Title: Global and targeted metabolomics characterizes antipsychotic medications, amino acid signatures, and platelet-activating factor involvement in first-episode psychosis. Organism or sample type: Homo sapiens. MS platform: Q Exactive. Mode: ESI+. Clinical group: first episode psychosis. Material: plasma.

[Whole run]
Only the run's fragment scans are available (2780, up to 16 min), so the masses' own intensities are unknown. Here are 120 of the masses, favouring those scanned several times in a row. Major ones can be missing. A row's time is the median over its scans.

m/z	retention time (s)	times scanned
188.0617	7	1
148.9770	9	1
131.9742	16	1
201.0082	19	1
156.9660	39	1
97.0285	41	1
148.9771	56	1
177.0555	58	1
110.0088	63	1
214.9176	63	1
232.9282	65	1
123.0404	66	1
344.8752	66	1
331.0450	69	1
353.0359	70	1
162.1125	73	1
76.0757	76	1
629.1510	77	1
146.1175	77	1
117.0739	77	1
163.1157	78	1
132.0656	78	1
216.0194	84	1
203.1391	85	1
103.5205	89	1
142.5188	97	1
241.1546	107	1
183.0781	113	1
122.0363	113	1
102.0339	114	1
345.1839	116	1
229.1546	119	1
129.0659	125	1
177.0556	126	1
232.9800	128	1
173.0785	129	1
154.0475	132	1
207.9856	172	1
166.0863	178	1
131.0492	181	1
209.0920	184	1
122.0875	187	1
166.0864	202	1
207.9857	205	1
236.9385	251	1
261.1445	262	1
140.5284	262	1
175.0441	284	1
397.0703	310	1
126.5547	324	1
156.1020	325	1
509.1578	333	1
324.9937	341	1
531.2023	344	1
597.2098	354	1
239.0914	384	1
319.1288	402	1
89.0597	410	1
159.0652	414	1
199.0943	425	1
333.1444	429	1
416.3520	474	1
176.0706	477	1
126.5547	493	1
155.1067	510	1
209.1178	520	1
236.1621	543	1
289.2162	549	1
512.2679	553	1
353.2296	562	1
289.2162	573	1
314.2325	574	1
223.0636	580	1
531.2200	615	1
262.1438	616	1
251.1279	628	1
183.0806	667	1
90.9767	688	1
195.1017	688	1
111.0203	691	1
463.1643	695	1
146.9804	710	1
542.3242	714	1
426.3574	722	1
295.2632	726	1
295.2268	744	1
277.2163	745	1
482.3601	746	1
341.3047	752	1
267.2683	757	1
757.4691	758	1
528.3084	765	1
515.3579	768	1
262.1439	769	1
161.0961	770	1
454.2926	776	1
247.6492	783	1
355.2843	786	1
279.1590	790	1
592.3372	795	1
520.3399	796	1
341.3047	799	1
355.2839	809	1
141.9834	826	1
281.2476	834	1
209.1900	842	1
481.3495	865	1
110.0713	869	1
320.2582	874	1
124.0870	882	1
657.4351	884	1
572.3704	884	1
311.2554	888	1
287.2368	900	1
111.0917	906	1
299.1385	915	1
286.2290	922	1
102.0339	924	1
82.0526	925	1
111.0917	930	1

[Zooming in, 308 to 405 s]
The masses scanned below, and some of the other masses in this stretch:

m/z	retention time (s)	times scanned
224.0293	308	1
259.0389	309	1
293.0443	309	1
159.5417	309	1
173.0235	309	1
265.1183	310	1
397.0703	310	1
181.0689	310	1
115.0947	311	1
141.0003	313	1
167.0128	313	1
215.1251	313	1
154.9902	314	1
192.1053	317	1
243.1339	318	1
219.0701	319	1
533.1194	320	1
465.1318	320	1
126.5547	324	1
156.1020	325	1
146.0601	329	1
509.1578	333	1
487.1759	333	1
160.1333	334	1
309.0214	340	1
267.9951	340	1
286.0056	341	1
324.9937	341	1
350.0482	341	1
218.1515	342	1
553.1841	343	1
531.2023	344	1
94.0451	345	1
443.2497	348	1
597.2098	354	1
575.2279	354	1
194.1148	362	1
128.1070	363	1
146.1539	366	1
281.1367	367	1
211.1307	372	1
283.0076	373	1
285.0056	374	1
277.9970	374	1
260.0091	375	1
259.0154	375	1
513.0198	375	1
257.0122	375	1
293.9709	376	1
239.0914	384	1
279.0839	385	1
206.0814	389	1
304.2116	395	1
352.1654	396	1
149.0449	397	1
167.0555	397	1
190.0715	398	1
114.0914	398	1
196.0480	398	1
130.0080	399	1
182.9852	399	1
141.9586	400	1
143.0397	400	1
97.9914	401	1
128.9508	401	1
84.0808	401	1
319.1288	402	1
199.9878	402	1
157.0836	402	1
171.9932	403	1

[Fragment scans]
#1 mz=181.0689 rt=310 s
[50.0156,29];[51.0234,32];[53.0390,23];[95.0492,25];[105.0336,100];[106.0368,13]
Ion formula C9H10NO3+; adduct and structure open. Likely class: Benzene and substituted derivatives. The selected precursor is its M+1 isotope peak.

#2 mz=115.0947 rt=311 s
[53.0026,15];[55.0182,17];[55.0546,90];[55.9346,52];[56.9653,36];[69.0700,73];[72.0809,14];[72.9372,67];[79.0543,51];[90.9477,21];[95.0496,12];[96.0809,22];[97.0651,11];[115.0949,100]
Tentatively Caprolactam, OC1=NCCCCC1 (C6H11NO, [M+H]+). The selected precursor is its M+1 isotope peak.

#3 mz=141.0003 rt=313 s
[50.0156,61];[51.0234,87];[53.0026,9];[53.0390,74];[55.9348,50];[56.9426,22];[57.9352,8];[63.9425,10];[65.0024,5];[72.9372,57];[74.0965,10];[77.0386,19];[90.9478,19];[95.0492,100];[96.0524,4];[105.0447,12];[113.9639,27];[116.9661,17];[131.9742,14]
Ion formula C6H5O2S+; adduct and structure open. Some main peaks are unassigned, so the spectrum may be mixed.

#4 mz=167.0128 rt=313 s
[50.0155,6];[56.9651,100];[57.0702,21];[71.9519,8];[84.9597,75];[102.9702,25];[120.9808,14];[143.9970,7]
Likely inorganic or metal-containing ion.

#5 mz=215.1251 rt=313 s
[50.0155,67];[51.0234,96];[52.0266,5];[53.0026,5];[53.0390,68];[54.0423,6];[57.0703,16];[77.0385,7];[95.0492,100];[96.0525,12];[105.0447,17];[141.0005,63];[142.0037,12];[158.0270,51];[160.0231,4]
Fragments with one fitting formula: 105.0447 C6H5N2+, 57.0703 C4H9+. Ranked ion formulas (unconfirmed): C7H15N6O2+, score 0.24. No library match.

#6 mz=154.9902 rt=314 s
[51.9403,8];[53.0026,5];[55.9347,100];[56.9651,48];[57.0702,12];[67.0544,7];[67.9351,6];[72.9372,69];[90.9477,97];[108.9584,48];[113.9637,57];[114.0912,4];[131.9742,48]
Likely inorganic or metal-containing ion.

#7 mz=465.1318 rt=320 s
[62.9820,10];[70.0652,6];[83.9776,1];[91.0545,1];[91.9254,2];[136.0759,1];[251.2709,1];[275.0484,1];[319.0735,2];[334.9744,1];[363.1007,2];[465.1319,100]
Neutral losses: C6H10O4 to 319.0735. Fragments with one fitting formula: 136.0759 C8H10NO+, 91.0545 C7H7+, 70.0652 C4H8N+. Often a marker: 70.0652 (proline immonium); isomers are possible. No formula scored well. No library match.

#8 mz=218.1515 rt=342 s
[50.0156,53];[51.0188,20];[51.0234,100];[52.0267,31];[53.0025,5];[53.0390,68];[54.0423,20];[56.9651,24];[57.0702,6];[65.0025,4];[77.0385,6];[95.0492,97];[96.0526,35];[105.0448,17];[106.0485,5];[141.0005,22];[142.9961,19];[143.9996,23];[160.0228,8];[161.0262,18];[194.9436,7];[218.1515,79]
Ion formula C12H21NNaO+; adduct and structure open. This ion alone may not settle the call.
Peak formulas, by exact mass: 50.0156: C4H2+• | 51.0234: C4H3+ (C8H18NNaO lost) | 53.0025: C3HO+ (C9H20NNa lost) | 53.0390: C4H5+ (C8H16NNaO lost) | 57.0702: C4H9+ (C8H12NNaO lost) | 65.0025: C4HO+ | 77.0385: C6H5+ | 95.0492: C6H7O+ (C6H14NNa lost) | 218.1515: C12H21NNaO+ (precursor)

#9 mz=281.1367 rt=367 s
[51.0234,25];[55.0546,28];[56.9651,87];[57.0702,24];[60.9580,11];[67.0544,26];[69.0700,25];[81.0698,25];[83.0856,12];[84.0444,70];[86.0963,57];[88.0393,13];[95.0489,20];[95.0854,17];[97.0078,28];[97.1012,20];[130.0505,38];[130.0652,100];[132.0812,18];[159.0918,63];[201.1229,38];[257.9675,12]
Fragments with one fitting formula: 159.0918 C10H11N2+, 132.0812 C9H10N+, 130.0652 C9H8N+, 130.0505 C5H8NO3+, 97.1012 C7H13+, 95.0854 C7H11+, 95.0489 C6H7O+, 88.0393 C3H6NO2+, 86.0963 C5H12N+, 84.0444 C4H6NO+, 83.0856 C6H11+, 81.0698 C6H9+, 69.0700 C5H9+, 67.0544 C5H7+, 57.0702 C4H9+, 55.0546 C4H7+, 51.0234 C4H3+. Often a marker: 159.0918 (tryptophan immonium), 130.0652 (indole methylene), 86.0963 (leucine or isoleucine immonium); isomers are possible. No formula scored well. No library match.

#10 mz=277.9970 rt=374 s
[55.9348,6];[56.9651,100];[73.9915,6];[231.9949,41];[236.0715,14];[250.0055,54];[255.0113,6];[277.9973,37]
Ion formula C9H7Cl2N5Na+; adduct and structure open. This ion alone may not settle the call.

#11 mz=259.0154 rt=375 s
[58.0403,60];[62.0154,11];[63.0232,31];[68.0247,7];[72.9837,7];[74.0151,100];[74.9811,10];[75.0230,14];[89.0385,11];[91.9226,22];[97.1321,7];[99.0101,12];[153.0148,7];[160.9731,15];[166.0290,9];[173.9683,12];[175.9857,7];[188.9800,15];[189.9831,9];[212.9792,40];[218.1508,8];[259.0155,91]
Fragments with one fitting formula: 89.0385 C7H5+, 68.0247 C2H2N3+, 63.0232 C5H3+. No formula scored well. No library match.

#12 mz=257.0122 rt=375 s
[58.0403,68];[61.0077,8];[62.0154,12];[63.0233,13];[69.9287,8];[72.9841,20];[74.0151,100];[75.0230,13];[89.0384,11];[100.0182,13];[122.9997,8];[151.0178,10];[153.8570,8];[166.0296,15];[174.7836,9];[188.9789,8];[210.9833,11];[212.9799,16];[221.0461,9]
Fragments with one fitting formula: 89.0384 C7H5+, 63.0233 C5H3+. No formula scored well. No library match.

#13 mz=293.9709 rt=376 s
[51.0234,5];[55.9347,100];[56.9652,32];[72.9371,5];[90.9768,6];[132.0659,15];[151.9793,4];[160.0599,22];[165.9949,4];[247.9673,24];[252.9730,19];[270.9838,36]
Likely inorganic or metal-containing ion.

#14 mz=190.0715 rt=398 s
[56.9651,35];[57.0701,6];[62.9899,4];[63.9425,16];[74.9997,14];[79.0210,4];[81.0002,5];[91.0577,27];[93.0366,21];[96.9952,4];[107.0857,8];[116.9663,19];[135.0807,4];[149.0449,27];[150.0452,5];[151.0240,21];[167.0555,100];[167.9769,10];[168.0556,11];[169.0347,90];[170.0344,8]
Likely siloxane background ion. A better scan would help confirm this.

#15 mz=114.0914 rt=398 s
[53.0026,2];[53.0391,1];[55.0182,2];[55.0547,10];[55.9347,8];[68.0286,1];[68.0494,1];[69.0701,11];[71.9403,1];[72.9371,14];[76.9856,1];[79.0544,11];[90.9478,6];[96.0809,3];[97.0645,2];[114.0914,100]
Ion formula C6H12NO+; adduct and structure open.
Peak formulas, by exact mass: 53.0026: C3HO+ | 53.0391: C4H5+ (C2H7NO lost) | 55.0182: C3H3O+ (C3H9N lost) | 55.0547: C4H7+ (C2H5NO lost) | 68.0494: C4H6N+ (C2H6O lost) | 69.0701: C5H9+ (CH3NO lost) | 79.0544: C6H7+ (H2O + NH3 lost) | 96.0809: C6H10N+ (H2O lost) | 97.0645: C6H9O+ (NH3 lost) | 114.0914: C6H12NO+ (precursor)

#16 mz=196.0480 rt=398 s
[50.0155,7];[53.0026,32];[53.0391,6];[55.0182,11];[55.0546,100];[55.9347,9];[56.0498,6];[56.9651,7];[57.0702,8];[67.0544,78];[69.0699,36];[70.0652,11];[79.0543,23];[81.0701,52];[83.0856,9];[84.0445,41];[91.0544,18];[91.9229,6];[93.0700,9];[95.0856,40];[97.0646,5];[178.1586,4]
Fragments with one fitting formula: 91.0544 C7H7+, 84.0445 C4H6NO+, 56.0498 C3H6N+, 55.0182 C3H3O+, 53.0391 C4H5+. Often a marker: 91.0544 (benzyl or tropylium), 84.0445 (glutamate or glutamine fragment); isomers are possible. No formula scored well. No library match.

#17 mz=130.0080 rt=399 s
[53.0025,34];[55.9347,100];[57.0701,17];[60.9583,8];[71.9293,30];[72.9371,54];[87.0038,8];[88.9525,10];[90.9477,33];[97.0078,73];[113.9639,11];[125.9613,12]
Likely inorganic or metal-containing ion.

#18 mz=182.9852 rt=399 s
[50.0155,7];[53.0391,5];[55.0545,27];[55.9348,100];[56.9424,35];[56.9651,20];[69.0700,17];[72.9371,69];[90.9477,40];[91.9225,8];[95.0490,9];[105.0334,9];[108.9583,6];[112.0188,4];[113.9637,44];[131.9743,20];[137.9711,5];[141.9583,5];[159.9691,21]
Likely inorganic or metal-containing ion.

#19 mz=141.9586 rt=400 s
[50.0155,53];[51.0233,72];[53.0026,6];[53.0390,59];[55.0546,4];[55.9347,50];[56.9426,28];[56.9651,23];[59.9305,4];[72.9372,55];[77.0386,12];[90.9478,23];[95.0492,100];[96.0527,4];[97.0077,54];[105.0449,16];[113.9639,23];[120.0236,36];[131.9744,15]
Probably not a sample metabolite as such: iron adduct ion, FeC3H4NO2+.

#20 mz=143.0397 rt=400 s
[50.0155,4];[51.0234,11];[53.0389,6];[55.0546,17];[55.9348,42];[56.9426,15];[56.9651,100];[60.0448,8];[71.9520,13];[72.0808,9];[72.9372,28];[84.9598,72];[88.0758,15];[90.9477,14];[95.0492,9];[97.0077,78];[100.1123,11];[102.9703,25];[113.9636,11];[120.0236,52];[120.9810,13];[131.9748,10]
Fragments with one fitting formula: 95.0492 C6H7O+. No formula scored well. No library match.

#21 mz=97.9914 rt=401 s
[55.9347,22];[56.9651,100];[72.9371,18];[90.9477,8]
Likely inorganic or metal-containing ion.

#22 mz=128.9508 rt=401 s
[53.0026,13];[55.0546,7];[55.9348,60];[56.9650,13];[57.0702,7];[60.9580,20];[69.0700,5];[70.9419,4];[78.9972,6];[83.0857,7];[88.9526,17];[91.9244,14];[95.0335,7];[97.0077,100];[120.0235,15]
Probably not a sample metabolite as such: iron adduct ion, FeC2H3NO2+.

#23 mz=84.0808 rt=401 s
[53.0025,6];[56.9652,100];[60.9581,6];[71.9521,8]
Ion formula C5H10N+; adduct and structure open. A better scan would help confirm this. Some main peaks are unassigned, so the spectrum may be mixed.

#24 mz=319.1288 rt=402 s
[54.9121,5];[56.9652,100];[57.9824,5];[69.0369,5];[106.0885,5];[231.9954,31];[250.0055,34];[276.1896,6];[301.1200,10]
Tentative composition C16H19N2O5+. This ion alone may not settle the call. Some main peaks are unassigned, so the spectrum may be mixed.

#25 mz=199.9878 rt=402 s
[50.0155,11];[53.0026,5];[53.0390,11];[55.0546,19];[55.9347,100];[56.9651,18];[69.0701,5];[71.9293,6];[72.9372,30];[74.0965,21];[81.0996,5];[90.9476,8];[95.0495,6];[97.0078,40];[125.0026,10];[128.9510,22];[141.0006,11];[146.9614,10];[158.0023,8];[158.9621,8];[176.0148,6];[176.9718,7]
Probably not a sample metabolite as such: iron adduct ion, FeC5H8N2O3+.

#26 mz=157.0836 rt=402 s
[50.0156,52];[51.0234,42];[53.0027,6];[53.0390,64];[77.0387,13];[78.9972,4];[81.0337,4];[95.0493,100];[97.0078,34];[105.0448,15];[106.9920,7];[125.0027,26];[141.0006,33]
Tentative composition C6H14NaO3+. This spectrum alone may not be enough to confirm it.

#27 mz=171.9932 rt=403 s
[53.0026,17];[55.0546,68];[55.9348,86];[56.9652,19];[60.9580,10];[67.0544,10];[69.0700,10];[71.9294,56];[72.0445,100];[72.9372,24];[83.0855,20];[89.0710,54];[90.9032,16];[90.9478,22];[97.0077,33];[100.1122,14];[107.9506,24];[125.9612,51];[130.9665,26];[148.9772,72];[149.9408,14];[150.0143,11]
Likely inorganic or metal-containing ion.

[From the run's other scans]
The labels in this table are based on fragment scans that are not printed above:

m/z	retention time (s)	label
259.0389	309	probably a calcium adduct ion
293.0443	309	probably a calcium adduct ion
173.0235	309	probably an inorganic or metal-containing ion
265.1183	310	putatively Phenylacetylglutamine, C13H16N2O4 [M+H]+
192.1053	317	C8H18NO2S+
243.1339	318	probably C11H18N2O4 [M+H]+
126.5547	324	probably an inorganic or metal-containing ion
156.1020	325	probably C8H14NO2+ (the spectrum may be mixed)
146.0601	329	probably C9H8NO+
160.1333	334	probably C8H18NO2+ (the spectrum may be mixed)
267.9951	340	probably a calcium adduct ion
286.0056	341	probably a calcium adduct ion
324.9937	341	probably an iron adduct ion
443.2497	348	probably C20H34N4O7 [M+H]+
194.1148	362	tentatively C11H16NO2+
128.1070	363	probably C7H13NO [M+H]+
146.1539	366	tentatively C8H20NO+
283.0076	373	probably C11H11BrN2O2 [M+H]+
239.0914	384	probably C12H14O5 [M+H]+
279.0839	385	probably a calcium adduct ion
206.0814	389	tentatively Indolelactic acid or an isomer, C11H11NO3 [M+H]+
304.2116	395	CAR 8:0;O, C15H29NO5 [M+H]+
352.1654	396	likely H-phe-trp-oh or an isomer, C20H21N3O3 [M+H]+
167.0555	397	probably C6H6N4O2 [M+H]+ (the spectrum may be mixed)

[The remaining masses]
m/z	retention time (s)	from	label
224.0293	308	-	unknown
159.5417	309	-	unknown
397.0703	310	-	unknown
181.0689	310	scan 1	perhaps an isotope peak of C9H10NO3+
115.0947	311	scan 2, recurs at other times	perhaps an isotope peak of C6H12NO+ (perhaps background, or a peak's tail)
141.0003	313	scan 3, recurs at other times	probably C6H5O2S+ (the spectrum may be mixed) (perhaps background, or a peak's tail)
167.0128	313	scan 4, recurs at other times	probably an inorganic or metal-containing ion (perhaps background, or a peak's tail)
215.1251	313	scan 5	unknown
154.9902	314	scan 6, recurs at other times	probably an inorganic or metal-containing ion (perhaps background, or a peak's tail)
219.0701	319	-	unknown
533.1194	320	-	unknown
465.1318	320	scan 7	unknown
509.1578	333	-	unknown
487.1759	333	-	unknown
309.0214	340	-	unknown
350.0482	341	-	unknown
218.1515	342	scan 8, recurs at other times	probably C12H21NNaO+ (perhaps background, or a peak's tail)
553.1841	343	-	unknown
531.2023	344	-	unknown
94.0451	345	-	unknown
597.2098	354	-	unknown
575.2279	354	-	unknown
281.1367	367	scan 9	unknown
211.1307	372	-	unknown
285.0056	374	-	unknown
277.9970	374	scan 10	probably C9H7Cl2N5Na+
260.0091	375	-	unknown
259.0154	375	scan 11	unknown
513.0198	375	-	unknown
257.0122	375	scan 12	unknown
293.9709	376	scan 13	probably an inorganic or metal-containing ion
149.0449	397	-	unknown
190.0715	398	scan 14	probably a siloxane background ion
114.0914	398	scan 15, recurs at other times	C6H12NO+ (perhaps background, or a peak's tail)
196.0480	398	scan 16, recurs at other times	unknown (perhaps background, or a peak's tail)
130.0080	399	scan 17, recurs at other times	probably an inorganic or metal-containing ion (perhaps background, or a peak's tail)
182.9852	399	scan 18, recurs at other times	probably an inorganic or metal-containing ion (perhaps background, or a peak's tail)
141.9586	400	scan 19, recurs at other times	probably an iron adduct ion (perhaps background, or a peak's tail)
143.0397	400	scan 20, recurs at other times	unknown (perhaps background, or a peak's tail)
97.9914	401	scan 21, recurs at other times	probably an inorganic or metal-containing ion (perhaps background, or a peak's tail)
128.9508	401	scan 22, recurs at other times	probably an iron adduct ion (perhaps background, or a peak's tail)
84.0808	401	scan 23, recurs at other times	probably C5H10N+ (the spectrum may be mixed) (perhaps background, or a peak's tail)
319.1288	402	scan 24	tentatively C16H19N2O5+ (the spectrum may be mixed)
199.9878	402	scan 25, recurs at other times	probably an iron adduct ion (perhaps background, or a peak's tail)
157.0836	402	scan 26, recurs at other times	tentatively C6H14NaO3+ (perhaps background, or a peak's tail)
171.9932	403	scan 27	probably an inorganic or metal-containing ion